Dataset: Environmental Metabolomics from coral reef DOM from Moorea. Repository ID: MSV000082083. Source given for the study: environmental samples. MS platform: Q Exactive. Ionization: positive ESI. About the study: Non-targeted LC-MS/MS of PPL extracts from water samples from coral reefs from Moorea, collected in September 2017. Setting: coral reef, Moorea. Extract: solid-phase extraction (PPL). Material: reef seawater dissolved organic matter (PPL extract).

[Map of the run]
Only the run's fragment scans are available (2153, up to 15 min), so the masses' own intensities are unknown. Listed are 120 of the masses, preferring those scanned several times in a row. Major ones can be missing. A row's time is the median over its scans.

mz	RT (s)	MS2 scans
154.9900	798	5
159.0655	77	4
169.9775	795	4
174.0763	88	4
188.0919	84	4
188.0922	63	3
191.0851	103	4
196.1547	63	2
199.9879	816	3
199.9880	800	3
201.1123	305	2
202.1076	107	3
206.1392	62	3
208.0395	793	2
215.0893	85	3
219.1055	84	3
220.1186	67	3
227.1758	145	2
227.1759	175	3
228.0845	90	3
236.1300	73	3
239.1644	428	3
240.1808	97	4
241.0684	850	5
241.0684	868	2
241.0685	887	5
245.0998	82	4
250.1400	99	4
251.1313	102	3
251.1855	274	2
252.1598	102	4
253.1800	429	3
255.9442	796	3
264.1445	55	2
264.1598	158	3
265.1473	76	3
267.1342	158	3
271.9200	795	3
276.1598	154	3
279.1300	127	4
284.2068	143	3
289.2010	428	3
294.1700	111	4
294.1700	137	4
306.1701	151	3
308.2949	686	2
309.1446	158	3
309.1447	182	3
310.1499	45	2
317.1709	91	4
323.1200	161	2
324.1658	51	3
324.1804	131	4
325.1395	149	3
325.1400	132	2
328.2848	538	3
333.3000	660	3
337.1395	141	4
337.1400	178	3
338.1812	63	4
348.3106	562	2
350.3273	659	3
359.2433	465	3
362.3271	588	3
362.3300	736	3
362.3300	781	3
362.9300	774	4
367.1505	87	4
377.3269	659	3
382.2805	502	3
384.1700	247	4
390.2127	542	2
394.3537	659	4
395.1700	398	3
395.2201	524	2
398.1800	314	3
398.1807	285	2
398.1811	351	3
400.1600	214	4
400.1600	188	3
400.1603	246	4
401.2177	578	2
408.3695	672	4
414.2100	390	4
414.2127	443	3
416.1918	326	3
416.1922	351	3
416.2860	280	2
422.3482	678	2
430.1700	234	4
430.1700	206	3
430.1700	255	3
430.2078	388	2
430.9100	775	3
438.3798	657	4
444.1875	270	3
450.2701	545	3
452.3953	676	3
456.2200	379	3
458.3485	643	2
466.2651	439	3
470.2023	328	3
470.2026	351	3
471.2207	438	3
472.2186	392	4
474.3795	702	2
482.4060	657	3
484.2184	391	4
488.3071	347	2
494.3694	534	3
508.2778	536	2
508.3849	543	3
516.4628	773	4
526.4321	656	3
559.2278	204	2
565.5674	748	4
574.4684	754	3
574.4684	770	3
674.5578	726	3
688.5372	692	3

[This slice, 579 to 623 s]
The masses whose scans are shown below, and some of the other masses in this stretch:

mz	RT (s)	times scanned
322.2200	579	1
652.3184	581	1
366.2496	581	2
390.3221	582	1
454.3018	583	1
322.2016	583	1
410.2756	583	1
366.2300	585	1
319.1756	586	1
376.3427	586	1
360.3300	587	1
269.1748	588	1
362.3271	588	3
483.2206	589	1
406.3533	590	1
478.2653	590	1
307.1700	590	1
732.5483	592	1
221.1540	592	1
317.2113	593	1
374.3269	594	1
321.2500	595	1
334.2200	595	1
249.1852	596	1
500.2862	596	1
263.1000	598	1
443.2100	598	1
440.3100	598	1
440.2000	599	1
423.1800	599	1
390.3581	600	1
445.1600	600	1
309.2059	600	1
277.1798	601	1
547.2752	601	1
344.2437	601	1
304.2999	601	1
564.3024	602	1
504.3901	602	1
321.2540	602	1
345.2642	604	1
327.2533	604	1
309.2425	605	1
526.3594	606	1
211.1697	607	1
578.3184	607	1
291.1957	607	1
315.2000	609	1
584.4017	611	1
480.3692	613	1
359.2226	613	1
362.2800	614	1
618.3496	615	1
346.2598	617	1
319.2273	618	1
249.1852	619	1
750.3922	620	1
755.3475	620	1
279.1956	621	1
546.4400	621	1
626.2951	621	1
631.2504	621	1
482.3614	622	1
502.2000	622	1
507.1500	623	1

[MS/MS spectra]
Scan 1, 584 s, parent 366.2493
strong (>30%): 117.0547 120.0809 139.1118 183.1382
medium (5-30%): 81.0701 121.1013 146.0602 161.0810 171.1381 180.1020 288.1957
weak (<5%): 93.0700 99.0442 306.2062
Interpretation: Composition C17H36NO7+; not identified further. Likely class: Carboxylic acids and derivatives.
Peaks:
81.0701 C6H9+
99.0442 C5H7O2+
117.0547 C5H9O3+
121.1013 C9H13+
139.1118 C9H15O+
161.0810 C7H13O4+
171.1381 C10H19O2+
180.1020 C10H14NO2+
183.1382 C11H19O2+

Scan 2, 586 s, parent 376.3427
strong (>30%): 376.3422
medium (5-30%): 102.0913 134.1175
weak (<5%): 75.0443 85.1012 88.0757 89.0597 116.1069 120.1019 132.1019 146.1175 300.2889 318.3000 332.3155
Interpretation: Composition C21H46NO4+; not identified further. Likely class: Organonitrogen compounds.
Peaks:
75.0443 C3H7O2+
85.1012 C6H13+
88.0757 C4H10NO+
102.0913 C5H12NO+
116.1069 C6H14NO+
120.1019 C5H14NO2+
132.1019 C6H14NO2+
134.1175 C6H16NO2+
146.1175 C7H16NO2+
318.3000 C18H40NO3+ (loss of C3H6O)
332.3155 C19H42NO3+ (loss of C2H4O)
376.3422 C21H46NO4+ (precursor)

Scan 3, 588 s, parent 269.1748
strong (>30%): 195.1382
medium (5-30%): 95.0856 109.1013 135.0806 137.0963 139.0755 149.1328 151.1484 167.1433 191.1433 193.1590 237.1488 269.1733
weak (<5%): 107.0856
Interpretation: Ion C15H25O4+, likely [M+H]+ of C15H24O4; structure open.
Peaks:
95.0856 C7H11+
107.0856 C8H11+
109.1013 C8H13+
135.0806 C9H11O+
137.0963 C9H13O+
139.0755 C8H11O2+
149.1328 C11H17+
151.1484 C11H19+
167.1433 C11H19O+
191.1433 C13H19O+ (loss of C2H6O3)
193.1590 C13H21O+ (loss of C2H4O3)
195.1382 C12H19O2+ (loss of C3H6O2)
237.1488 C14H21O3+ (loss of CH4O)
269.1733 C15H25O4+ (precursor)

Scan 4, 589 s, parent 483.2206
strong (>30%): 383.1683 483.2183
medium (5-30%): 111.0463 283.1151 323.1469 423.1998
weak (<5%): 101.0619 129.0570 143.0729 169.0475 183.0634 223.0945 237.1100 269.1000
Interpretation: Ion C22H36NaO10+, likely [M+Na]+ of C22H36O10; structure open. Likely class: Carboxylic acids and derivatives. This ion alone may not settle the call.
Peaks:
169.0475 C6H10NaO4+
183.0634 C7H12NaO4+
223.0945 C10H16NaO4+
237.1100 C11H18NaO4+
269.1000 C11H18NaO6+
283.1151 C12H20NaO6+
323.1469 C15H24NaO6+
383.1683 C17H28NaO8+
423.1998 C20H32NaO8+ (loss of C2H4O2)
483.2183 C22H36NaO10+ (precursor)

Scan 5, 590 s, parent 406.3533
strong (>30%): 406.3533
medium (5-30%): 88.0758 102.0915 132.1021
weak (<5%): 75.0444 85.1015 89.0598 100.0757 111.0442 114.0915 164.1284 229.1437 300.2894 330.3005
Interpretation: Composition C22H48NO5+; not identified further.
Peaks:
75.0444 C3H7O2+
85.1015 C6H13+
88.0758 C4H10NO+
100.0757 C5H10NO+
102.0915 C5H12NO+
111.0442 C6H7O2+
114.0915 C6H12NO+
132.1021 C6H14NO2+
164.1284 C7H18NO3+
300.2894 C18H38NO2+
330.3005 C19H40NO3+ (loss of C3H8O2)
406.3533 C22H48NO5+ (precursor)

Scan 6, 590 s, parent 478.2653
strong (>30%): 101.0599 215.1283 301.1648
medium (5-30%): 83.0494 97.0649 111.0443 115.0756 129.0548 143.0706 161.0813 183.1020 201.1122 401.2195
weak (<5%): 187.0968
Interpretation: Elutes with scan 4, and together they fit one molecule, C22H36O10, as [M+Na]+ there and [M+NH4]+ here. The ion is then C22H40NO10+.
Peaks:
83.0494 C5H7O+
97.0649 C6H9O+
101.0599 C5H9O2+
111.0443 C6H7O2+
115.0756 C6H11O2+
129.0548 C6H9O3+
143.0706 C7H11O3+
161.0813 C7H13O4+
183.1020 C10H15O3+
201.1122 C10H17O4+
215.1283 C11H19O4+
301.1648 C15H25O6+

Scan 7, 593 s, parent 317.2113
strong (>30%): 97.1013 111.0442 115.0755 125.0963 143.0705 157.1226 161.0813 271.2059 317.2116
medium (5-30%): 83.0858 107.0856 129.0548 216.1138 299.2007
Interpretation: Composition C20H29O3+; not identified further.
Peaks:
83.0858 C6H11+
97.1013 C7H13+
107.0856 C8H11+
111.0442 C6H7O2+
115.0755 C6H11O2+
125.0963 C8H13O+
129.0548 C6H9O3+
143.0705 C7H11O3+
157.1226 C9H17O2+
271.2059 C19H27O+ (loss of CH2O2)
299.2007 C20H27O2+ (loss of H2O)
317.2116 C20H29O3+ (precursor)

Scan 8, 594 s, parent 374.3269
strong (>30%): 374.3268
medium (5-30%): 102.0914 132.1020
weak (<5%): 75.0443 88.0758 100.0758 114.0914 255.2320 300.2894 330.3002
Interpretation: Composition C21H44NO4+; not identified further.
Peaks:
88.0758 C4H10NO+
100.0758 C5H10NO+
102.0914 C5H12NO+
132.1020 C6H14NO2+
255.2320 C16H31O2+
330.3002 C19H40NO3+ (loss of C2H4O)
374.3268 C21H44NO4+ (precursor)

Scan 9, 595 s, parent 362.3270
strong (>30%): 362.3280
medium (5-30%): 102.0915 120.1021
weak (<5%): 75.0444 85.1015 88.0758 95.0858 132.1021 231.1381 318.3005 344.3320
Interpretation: Composition C20H44NO4+; not identified further. Likely class: Organonitrogen compounds.
Peaks:
75.0444 C3H7O2+
85.1015 C6H13+
88.0758 C4H10NO+
95.0858 C7H11+
102.0915 C5H12NO+
120.1021 C5H14NO2+
132.1021 C6H14NO2+
318.3005 C18H40NO3+ (loss of C2H4O)
362.3280 C20H44NO4+ (precursor)

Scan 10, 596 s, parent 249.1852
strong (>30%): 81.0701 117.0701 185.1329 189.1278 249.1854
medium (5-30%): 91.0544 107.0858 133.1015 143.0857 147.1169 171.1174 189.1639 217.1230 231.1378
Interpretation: Composition C16H25O2+; not identified further.
Peaks:
81.0701 C6H9+
91.0544 C7H7+
107.0858 C8H11+
117.0701 C9H9+
133.1015 C10H13+
147.1169 C11H15+
171.1174 C13H15+
185.1329 C14H17+
189.1278 C13H17O+ (loss of C3H8O)
189.1639 C14H21+ (loss of C2H4O2)
249.1854 C16H25O2+ (precursor)

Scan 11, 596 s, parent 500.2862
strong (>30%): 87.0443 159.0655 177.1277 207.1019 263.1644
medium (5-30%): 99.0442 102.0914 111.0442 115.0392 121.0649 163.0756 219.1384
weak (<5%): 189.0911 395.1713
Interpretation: Ion C25H42NO9+, likely [M+NH4]+ of C25H38O9; structure open.
Peaks:
87.0443 C4H7O2+
99.0442 C5H7O2+
111.0442 C6H7O2+
115.0392 C5H7O3+
121.0649 C8H9O+
159.0655 C7H11O4+
163.0756 C10H11O2+
177.1277 C12H17O+
207.1019 C12H15O3+
219.1384 C14H19O2+
263.1644 C16H23O3+

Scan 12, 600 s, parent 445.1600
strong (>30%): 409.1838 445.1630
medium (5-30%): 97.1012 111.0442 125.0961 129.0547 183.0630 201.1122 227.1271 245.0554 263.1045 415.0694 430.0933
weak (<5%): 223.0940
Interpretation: Ion C19H31ClNaO8+, likely [M+Na]+ of C19H31ClO8; structure open.
Peaks:
97.1012 C7H13+
111.0442 C6H7O2+
125.0961 C8H13O+
129.0547 C6H9O3+
183.0630 C7H12NaO4+
201.1122 C10H17O4+
223.0940 C10H16NaO4+
245.0554 C9H15ClNaO4+
409.1838 C19H30NaO8+ (loss of HCl)
445.1630 C19H31ClNaO8+ (precursor)

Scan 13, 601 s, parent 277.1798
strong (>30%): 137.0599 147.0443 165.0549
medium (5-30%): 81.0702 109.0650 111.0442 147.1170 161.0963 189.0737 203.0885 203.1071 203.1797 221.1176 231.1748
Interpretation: Composition C17H25O3+; not identified further.
Peaks:
81.0702 C6H9+
109.0650 C7H9O+
111.0442 C6H7O2+
137.0599 C8H9O2+
147.0443 C9H7O2+
147.1170 C11H15+
161.0963 C11H13O+
165.0549 C9H9O3+
203.1071 C13H15O2+ (loss of C4H10O)
203.1797 C15H23+ (loss of C2H2O3)
221.1176 C13H17O3+ (loss of C4H8)
231.1748 C16H23O+ (loss of CH2O2)

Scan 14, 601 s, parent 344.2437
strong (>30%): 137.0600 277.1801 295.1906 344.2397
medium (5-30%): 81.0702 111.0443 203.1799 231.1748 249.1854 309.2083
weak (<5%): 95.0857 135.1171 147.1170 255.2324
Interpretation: Ion C18H34NO5+, likely [M+NH4]+ of C18H30O5; structure open.
Candidates for C18H30O5 [M+NH4]+, with the chance of each:
0.21 11-(2-methoxy-3,4-dimethyl-5-oxofuran-2-yl)undecanoic acid, COC1(CCCCCCCCCCC(=O)O)OC(=O)C(C)=C1C
0.05 COC(=O)CCCCCCCCCCC1(O)OC(=O)C(C)=C1C
0.04 methyl 13-oxo-13-(2-oxooxolan-3-yl)tridecanoate, COC(=O)CCCCCCCCCCCC(=O)C1CCOC1=O
0.70 not listed
Peaks:
81.0702 C6H9+
95.0857 C7H11+
111.0443 C6H7O2+
135.1171 C10H15+
137.0600 C8H9O2+
147.1170 C11H15+
203.1799 C15H23+
231.1748 C16H23O+
249.1854 C16H25O2+
255.2324 C16H31O2+ (loss of C2H3NO3)
277.1801 C17H25O3+
295.1906 C17H27O4+
344.2397 C18H34NO5+ (precursor)

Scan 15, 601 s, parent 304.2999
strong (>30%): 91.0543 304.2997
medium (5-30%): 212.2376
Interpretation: [M]+ of C21H38N: Benzododecinium, CCCCCCCCCCCC[N+](C)(C)Cc1ccccc1, or an isomer much like it. Likely class: Benzene and substituted derivatives.
Peaks:
91.0543 C7H7+
212.2376 C14H30N+ (loss of C7H8)
304.2997 C21H38N+ (precursor)

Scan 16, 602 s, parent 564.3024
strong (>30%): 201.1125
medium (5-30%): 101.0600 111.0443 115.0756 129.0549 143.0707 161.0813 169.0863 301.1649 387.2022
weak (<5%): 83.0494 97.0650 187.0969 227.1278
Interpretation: Ion C26H46NO12+, likely [M+NH4]+ of C26H42O12; structure open. Likely class: Carboxylic acids and derivatives.
Peaks:
83.0494 C5H7O+
101.0600 C5H9O2+
111.0443 C6H7O2+
115.0756 C6H11O2+
129.0549 C6H9O3+
143.0707 C7H11O3+
161.0813 C7H13O4+
169.0863 C9H13O3+
201.1125 C10H17O4+
301.1649 C15H25O6+
387.2022 C19H31O8+

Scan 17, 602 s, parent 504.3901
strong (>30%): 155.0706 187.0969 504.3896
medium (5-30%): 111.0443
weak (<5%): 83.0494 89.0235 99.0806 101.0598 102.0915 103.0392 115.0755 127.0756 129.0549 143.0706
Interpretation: The ion is best explained as C27H54NO7+.
Peaks:
111.0443 C6H7O2+
155.0706 C8H11O3+
187.0969 C9H15O4+
504.3896 C27H54NO7+ (precursor)

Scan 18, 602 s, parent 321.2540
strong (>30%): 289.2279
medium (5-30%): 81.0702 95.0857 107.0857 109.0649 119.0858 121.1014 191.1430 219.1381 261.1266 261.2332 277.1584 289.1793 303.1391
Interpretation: Mass differences fit CH4O to 289.2279, C2H4O2 to 261.2332. Fragments with one fitting formula: 121.1014 C9H13+, 119.0858 C9H11+, 109.0649 C7H9O+, 107.0857 C8H11+, 95.0857 C7H11+, 81.0702 C6H9+. Ranked ion formulas (unconfirmed): C19H33N2O2+, score 0.33. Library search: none.

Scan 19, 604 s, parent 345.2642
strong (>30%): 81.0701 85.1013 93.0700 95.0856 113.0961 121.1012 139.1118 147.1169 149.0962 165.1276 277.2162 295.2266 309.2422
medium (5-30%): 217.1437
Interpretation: A weak lead: FA 18:1;O3 methyl ester, C19H36O5, [M+H]+.
Peaks:
81.0701 C6H9+
85.1013 C6H13+
93.0700 C7H9+
95.0856 C7H11+
113.0961 C7H13O+
121.1012 C9H13+
139.1118 C9H15O+
147.1169 C11H15+
149.0962 C10H13O+
165.1276 C11H17O+
217.1437 C11H21O4+
277.2162 C18H29O2+
295.2266 C18H31O3+
309.2422 C19H33O3+ (loss of 2 H2O)

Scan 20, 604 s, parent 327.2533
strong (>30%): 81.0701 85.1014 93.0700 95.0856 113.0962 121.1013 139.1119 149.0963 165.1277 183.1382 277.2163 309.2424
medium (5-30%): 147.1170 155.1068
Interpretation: Comes out with scan 19, and the two masses fit one molecule, C19H36O5, as [M+H]+ there and [M+H-H2O]+ here. That would make the ion C19H35O4+.
Peaks:
81.0701 C6H9+
85.1014 C6H13+
93.0700 C7H9+
95.0856 C7H11+
113.0962 C7H13O+
121.1013 C9H13+
139.1119 C9H15O+
147.1170 C11H15+
149.0963 C10H13O+
155.1068 C9H15O2+
165.1277 C11H17O+
183.1382 C11H19O2+
277.2163 C18H29O2+
309.2424 C19H33O3+ (loss of H2O)

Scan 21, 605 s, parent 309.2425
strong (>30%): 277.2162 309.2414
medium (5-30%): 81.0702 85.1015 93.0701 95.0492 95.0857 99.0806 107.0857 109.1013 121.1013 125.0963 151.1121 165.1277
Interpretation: Comes out with scan 19, and together they fit one molecule, C19H36O5, as [M+H]+ there and [M+H-2H2O]+ here. So this ion is probably C19H33O3+.
Peaks:
81.0702 C6H9+
85.1015 C6H13+
93.0701 C7H9+
95.0492 C6H7O+
95.0857 C7H11+
99.0806 C6H11O+
107.0857 C8H11+
109.1013 C8H13+
121.1013 C9H13+
125.0963 C8H13O+
151.1121 C10H15O+
165.1277 C11H17O+
277.2162 C18H29O2+ (loss of CH4O)
309.2414 C19H33O3+ (precursor)

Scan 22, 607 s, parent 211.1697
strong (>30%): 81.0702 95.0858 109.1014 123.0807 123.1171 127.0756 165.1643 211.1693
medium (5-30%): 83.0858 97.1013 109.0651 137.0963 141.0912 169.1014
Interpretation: Ion C13H23O2+, likely [M+H]+ of C13H22O2; structure open.
Peaks:
81.0702 C6H9+
83.0858 C6H11+
95.0858 C7H11+
97.1013 C7H13+
109.0651 C7H9O+
109.1014 C8H13+
123.0807 C8H11O+ (loss of C5H12O)
123.1171 C9H15+ (loss of C4H8O2)
127.0756 C7H11O2+ (loss of C6H12)
137.0963 C9H13O+ (loss of C4H10O)
141.0912 C8H13O2+ (loss of C5H10)
165.1643 C12H21+ (loss of CH2O2)
211.1693 C13H23O2+ (precursor)

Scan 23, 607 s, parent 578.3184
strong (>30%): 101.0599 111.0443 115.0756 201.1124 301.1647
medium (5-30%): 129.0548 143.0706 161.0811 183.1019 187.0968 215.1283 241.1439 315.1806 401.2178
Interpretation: Ion C27H48NO12+, likely [M+NH4]+ of C27H44O12; structure open. Likely class: Carboxylic acids and derivatives.
Peaks:
101.0599 C5H9O2+
111.0443 C6H7O2+
115.0756 C6H11O2+
129.0548 C6H9O3+
143.0706 C7H11O3+
161.0811 C7H13O4+
183.1019 C10H15O3+
187.0968 C9H15O4+
201.1124 C10H17O4+
215.1283 C11H19O4+
241.1439 C13H21O4+
301.1647 C15H25O6+
315.1806 C16H27O6+
401.2178 C20H33O8+

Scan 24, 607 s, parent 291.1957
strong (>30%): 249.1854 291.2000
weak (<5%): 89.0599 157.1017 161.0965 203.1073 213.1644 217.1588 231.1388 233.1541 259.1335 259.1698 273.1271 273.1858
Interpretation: Composition C18H27O3+; not identified further.
Peaks:
249.1854 C16H25O2+ (loss of C2H2O)

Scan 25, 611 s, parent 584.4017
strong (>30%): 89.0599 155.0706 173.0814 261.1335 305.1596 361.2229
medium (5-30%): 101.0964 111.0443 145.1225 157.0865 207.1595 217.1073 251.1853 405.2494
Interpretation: Ion C28H58NO11+, likely [M+NH4]+ of C28H54O11; structure open.
Peaks:
89.0599 C4H9O2+
101.0964 C6H13O+
111.0443 C6H7O2+
145.1225 C8H17O2+
155.0706 C8H11O3+
157.0865 C8H13O3+
173.0814 C8H13O4+
207.1595 C10H23O4+
217.1073 C10H17O5+
251.1853 C12H27O5+
261.1335 C12H21O6+
305.1596 C14H25O7+

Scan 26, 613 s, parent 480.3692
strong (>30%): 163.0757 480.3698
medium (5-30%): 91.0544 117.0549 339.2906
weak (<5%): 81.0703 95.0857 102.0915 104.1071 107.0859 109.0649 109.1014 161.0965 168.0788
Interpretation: Ion formula probably C28H50NO5+.
Peaks:
91.0544 C7H7+
117.0549 C5H9O3+
163.0757 C10H11O2+
339.2906 C21H39O3+
480.3698 C28H50NO5+ (precursor)

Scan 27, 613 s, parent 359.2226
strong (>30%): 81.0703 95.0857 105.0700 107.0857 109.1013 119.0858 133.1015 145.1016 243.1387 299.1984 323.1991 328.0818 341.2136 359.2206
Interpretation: Composition C22H31O4+; not identified further.
Candidates for C22H30O4 [M+H]+, with the chance of each:
0.14 Canrenoic acid, CC12CCC(=O)C=C1C=CC1C2CCC2(C)C1CCC2(O)CCC(=O)O
0.86 not listed
Peaks:
81.0703 C6H9+
95.0857 C7H11+
105.0700 C8H9+
107.0857 C8H11+
109.1013 C8H13+
119.0858 C9H11+
133.1015 C10H13+
145.1016 C11H13+
243.1387 C16H19O2+
359.2206 C22H31O4+ (precursor)

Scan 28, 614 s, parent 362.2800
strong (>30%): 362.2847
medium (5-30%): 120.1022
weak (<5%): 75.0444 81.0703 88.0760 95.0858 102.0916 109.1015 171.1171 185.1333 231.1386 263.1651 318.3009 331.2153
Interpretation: Fragments with one fitting formula: 171.1171 C13H15+, 120.1022 C5H14NO2+, 109.1015 C8H13+, 102.0916 C5H12NO+, 95.0858 C7H11+, 88.0760 C4H10NO+, 81.0703 C6H9+, 75.0444 C3H7O2+. Ranked ion formulas (unconfirmed): C21H36N3O2+, score 0.29. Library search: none.

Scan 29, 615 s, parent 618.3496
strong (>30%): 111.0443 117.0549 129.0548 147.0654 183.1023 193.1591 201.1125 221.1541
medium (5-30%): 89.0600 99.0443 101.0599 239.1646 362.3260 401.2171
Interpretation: [M+NH4]+ of C30H48O12; probably (AA-BD)3 cyclic, O=C1CCCCC(=O)OCCCCOC(=O)CCCCC(=O)OCCCCOC(=O)CCCCC(=O)OCCCCO1 or a near isomer.
Candidates for C30H48O12 [M+NH4]+, with the chance of each:
0.16 (AA-BD)3 cyclic, O=C1CCCCC(=O)OCCCCOC(=O)CCCCC(=O)OCCCCOC(=O)CCCCC(=O)OCCCCO1
0.84 not listed
Peaks:
89.0600 C4H9O2+
99.0443 C5H7O2+
101.0599 C5H9O2+
111.0443 C6H7O2+
117.0549 C5H9O3+
129.0548 C6H9O3+
147.0654 C6H11O4+
183.1023 C10H15O3+
193.1591 C13H21O+
201.1125 C10H17O4+
221.1541 C14H21O2+
239.1646 C14H23O3+
362.3260 C20H44NO4+
401.2171 C20H33O8+

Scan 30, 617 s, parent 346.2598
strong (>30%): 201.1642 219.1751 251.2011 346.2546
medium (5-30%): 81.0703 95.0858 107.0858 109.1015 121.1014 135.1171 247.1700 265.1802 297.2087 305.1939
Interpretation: Ion C18H36NO5+, likely [M+NH4]+ of C18H32O5; structure open.
Peaks:
81.0703 C6H9+
95.0858 C7H11+
107.0858 C8H11+
109.1015 C8H13+
121.1014 C9H13+
135.1171 C10H15+
201.1642 C15H21+
219.1751 C15H23O+
247.1700 C16H23O2+
251.2011 C16H27O2+
265.1802 C16H25O3+

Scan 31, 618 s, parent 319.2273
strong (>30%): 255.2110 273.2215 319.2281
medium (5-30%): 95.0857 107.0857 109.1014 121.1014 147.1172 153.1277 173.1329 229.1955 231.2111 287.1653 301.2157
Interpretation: Composition C20H31O3+; not identified further.
Peaks:
95.0857 C7H11+
107.0857 C8H11+
109.1014 C8H13+
121.1014 C9H13+
147.1172 C11H15+
153.1277 C10H17O+
173.1329 C13H17+
229.1955 C17H25+ (loss of C3H6O3)
231.2111 C17H27+ (loss of C3H4O3)
255.2110 C19H27+ (loss of CH2O2 + H2O)
273.2215 C19H29O+ (loss of CH2O2)
301.2157 C20H29O2+ (loss of H2O)
319.2281 C20H31O3+ (precursor)

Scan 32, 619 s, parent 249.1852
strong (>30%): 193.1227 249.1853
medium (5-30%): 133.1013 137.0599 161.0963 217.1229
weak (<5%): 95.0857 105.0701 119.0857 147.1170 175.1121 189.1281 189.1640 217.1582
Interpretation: Composition C16H25O2+; not identified further.
Peaks:
95.0857 C7H11+
105.0701 C8H9+
119.0857 C9H11+
133.1013 C10H13+
137.0599 C8H9O2+
147.1170 C11H15+
161.0963 C11H13O+ (loss of C5H12O)
175.1121 C12H15O+ (loss of C4H10O)
189.1281 C13H17O+ (loss of C3H8O)
189.1640 C14H21+ (loss of C2H4O2)
193.1227 C12H17O2+ (loss of C4H8)
217.1582 C15H21O+ (loss of CH4O)
249.1853 C16H25O2+ (precursor)

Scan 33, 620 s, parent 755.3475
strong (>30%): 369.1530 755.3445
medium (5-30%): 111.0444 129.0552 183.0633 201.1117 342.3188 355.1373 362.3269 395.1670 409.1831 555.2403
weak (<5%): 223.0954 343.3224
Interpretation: Ion C35H56NaO16+, likely [M+Na]+ of C35H56O16; structure open.
Peaks:
111.0444 C6H7O2+
129.0552 C6H9O3+
183.0633 C7H12NaO4+
201.1117 C10H17O4+
223.0954 C10H16NaO4+
343.3224 C21H43O3+
355.1373 C15H24NaO8+
369.1530 C16H26NaO8+
395.1670 C18H28NaO8+
409.1831 C19H30NaO8+
555.2403 C25H40NaO12+
755.3445 C35H56NaO16+ (precursor)

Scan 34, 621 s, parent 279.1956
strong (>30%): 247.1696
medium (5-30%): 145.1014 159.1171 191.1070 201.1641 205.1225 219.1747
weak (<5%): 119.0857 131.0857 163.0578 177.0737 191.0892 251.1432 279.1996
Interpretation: Composition C17H27O3+; not identified further.
Peaks:
131.0857 C10H11+
145.1014 C11H13+
159.1171 C12H15+
191.1070 C12H15O2+ (loss of C5H12O)
201.1641 C15H21+ (loss of C2H6O3)
205.1225 C13H17O2+ (loss of C4H10O)
219.1747 C15H23O+ (loss of C2H4O2)
247.1696 C16H23O2+ (loss of CH4O)

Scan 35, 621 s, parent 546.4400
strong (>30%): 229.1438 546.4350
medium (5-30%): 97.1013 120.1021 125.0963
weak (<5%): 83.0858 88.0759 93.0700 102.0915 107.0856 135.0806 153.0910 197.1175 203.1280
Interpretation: Fragments with one fitting formula: 125.0963 C8H13O+, 120.1021 C5H14NO2+, 97.1013 C7H13+. No formula scored well. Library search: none.

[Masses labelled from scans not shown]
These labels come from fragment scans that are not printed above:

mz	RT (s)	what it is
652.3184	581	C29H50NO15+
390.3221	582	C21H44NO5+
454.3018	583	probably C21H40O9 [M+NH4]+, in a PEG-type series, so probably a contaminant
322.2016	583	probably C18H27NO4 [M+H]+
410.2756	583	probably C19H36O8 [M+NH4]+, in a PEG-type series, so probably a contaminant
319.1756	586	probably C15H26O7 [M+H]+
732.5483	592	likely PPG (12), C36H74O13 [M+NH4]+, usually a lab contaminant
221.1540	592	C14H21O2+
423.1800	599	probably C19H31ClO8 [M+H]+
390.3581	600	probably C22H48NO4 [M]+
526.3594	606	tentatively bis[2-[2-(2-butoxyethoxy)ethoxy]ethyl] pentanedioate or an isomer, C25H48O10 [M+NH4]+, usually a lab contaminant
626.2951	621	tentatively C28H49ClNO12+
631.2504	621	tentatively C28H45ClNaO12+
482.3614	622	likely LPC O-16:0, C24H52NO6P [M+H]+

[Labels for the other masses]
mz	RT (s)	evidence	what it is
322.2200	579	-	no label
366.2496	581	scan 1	C17H36NO7+, in a PEG-type series, so probably a contaminant
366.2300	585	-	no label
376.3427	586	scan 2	C21H46NO4+
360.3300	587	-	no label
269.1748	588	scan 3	probably C15H24O4 [M+H]+
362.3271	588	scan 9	C20H44NO4+
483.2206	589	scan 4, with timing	probably [M+Na]+ of the molecule that gives 478.2653 (C22H36O10)
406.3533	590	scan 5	C22H48NO5+
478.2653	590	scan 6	probably C22H36O10 [M+NH4]+
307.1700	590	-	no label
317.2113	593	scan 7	C20H29O3+
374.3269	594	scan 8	C21H44NO4+
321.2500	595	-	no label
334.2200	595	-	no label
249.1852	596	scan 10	C16H25O2+
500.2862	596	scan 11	probably C25H38O9 [M+NH4]+
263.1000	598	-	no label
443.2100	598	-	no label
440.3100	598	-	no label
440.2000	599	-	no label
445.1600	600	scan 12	probably C19H31ClO8 [M+Na]+
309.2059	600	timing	probably [M+H-H2O]+ of the molecule that gives 344.2437 (C18H30O5)
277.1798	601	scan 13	C17H25O3+
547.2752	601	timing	probably [M+H]+ of the molecule that gives 564.3024 (C26H42O12)
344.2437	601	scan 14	probably C18H30O5 [M+NH4]+
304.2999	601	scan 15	Benzododecinium or an isomer, C21H38N [M]+, usually a lab contaminant
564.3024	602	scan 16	probably C26H42O12 [M+NH4]+
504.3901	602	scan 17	C27H54NO7+
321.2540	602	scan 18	no label
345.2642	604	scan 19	tentatively FA 18:1;O3 methyl ester, C19H36O5 [M+H]+
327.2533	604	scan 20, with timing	probably [M+H-H2O]+ of the molecule that gives 345.2642 (tentatively FA 18:1;O3 methyl ester)
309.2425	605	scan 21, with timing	probably [M+H-2H2O]+ of the molecule that gives 345.2642 (tentatively FA 18:1;O3 methyl ester)
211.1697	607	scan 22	probably C13H22O2 [M+H]+
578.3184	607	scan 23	probably C27H44O12 [M+NH4]+
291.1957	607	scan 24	C18H27O3+
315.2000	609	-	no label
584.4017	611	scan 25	probably C28H54O11 [M+NH4]+
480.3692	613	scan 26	tentatively C28H50NO5+
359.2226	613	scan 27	C22H31O4+
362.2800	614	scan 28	no label
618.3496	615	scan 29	likely (AA-BD)3 cyclic or an isomer, C30H48O12 [M+NH4]+, usually a lab contaminant
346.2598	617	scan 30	probably C18H32O5 [M+NH4]+
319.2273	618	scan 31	C20H31O3+
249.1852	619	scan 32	C16H25O2+
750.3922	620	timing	probably [M+NH4]+ of the molecule that gives 755.3475 (C35H56O16)
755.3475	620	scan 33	probably C35H56O16 [M+Na]+
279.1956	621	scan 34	C17H27O3+
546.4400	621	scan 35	no label
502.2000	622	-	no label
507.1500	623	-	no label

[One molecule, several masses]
- At 590 s, 2 masses probably come from one molecule, C22H36O10: 478.2653 [M+NH4]+ and 483.2206 [M+Na]+.
- At 601 s, 2 masses probably come from one molecule, C18H30O5: 344.2437 [M+NH4]+ and 309.2059 [M+H-H2O]+.
- At 602 s, 2 masses probably come from one molecule, C26H42O12: 564.3024 [M+NH4]+ and 547.2752 [M+H]+.
- At 604 s, 3 masses probably come from one molecule, tentatively FA 18:1;O3 methyl ester (C19H36O5): 345.2642 [M+H]+, 327.2533 [M+H-H2O]+ and 309.2425 [M+H-2H2O]+.
- At 620 s, 2 masses probably come from one molecule, C35H56O16: 755.3475 [M+Na]+ and 750.3922 [M+NH4]+.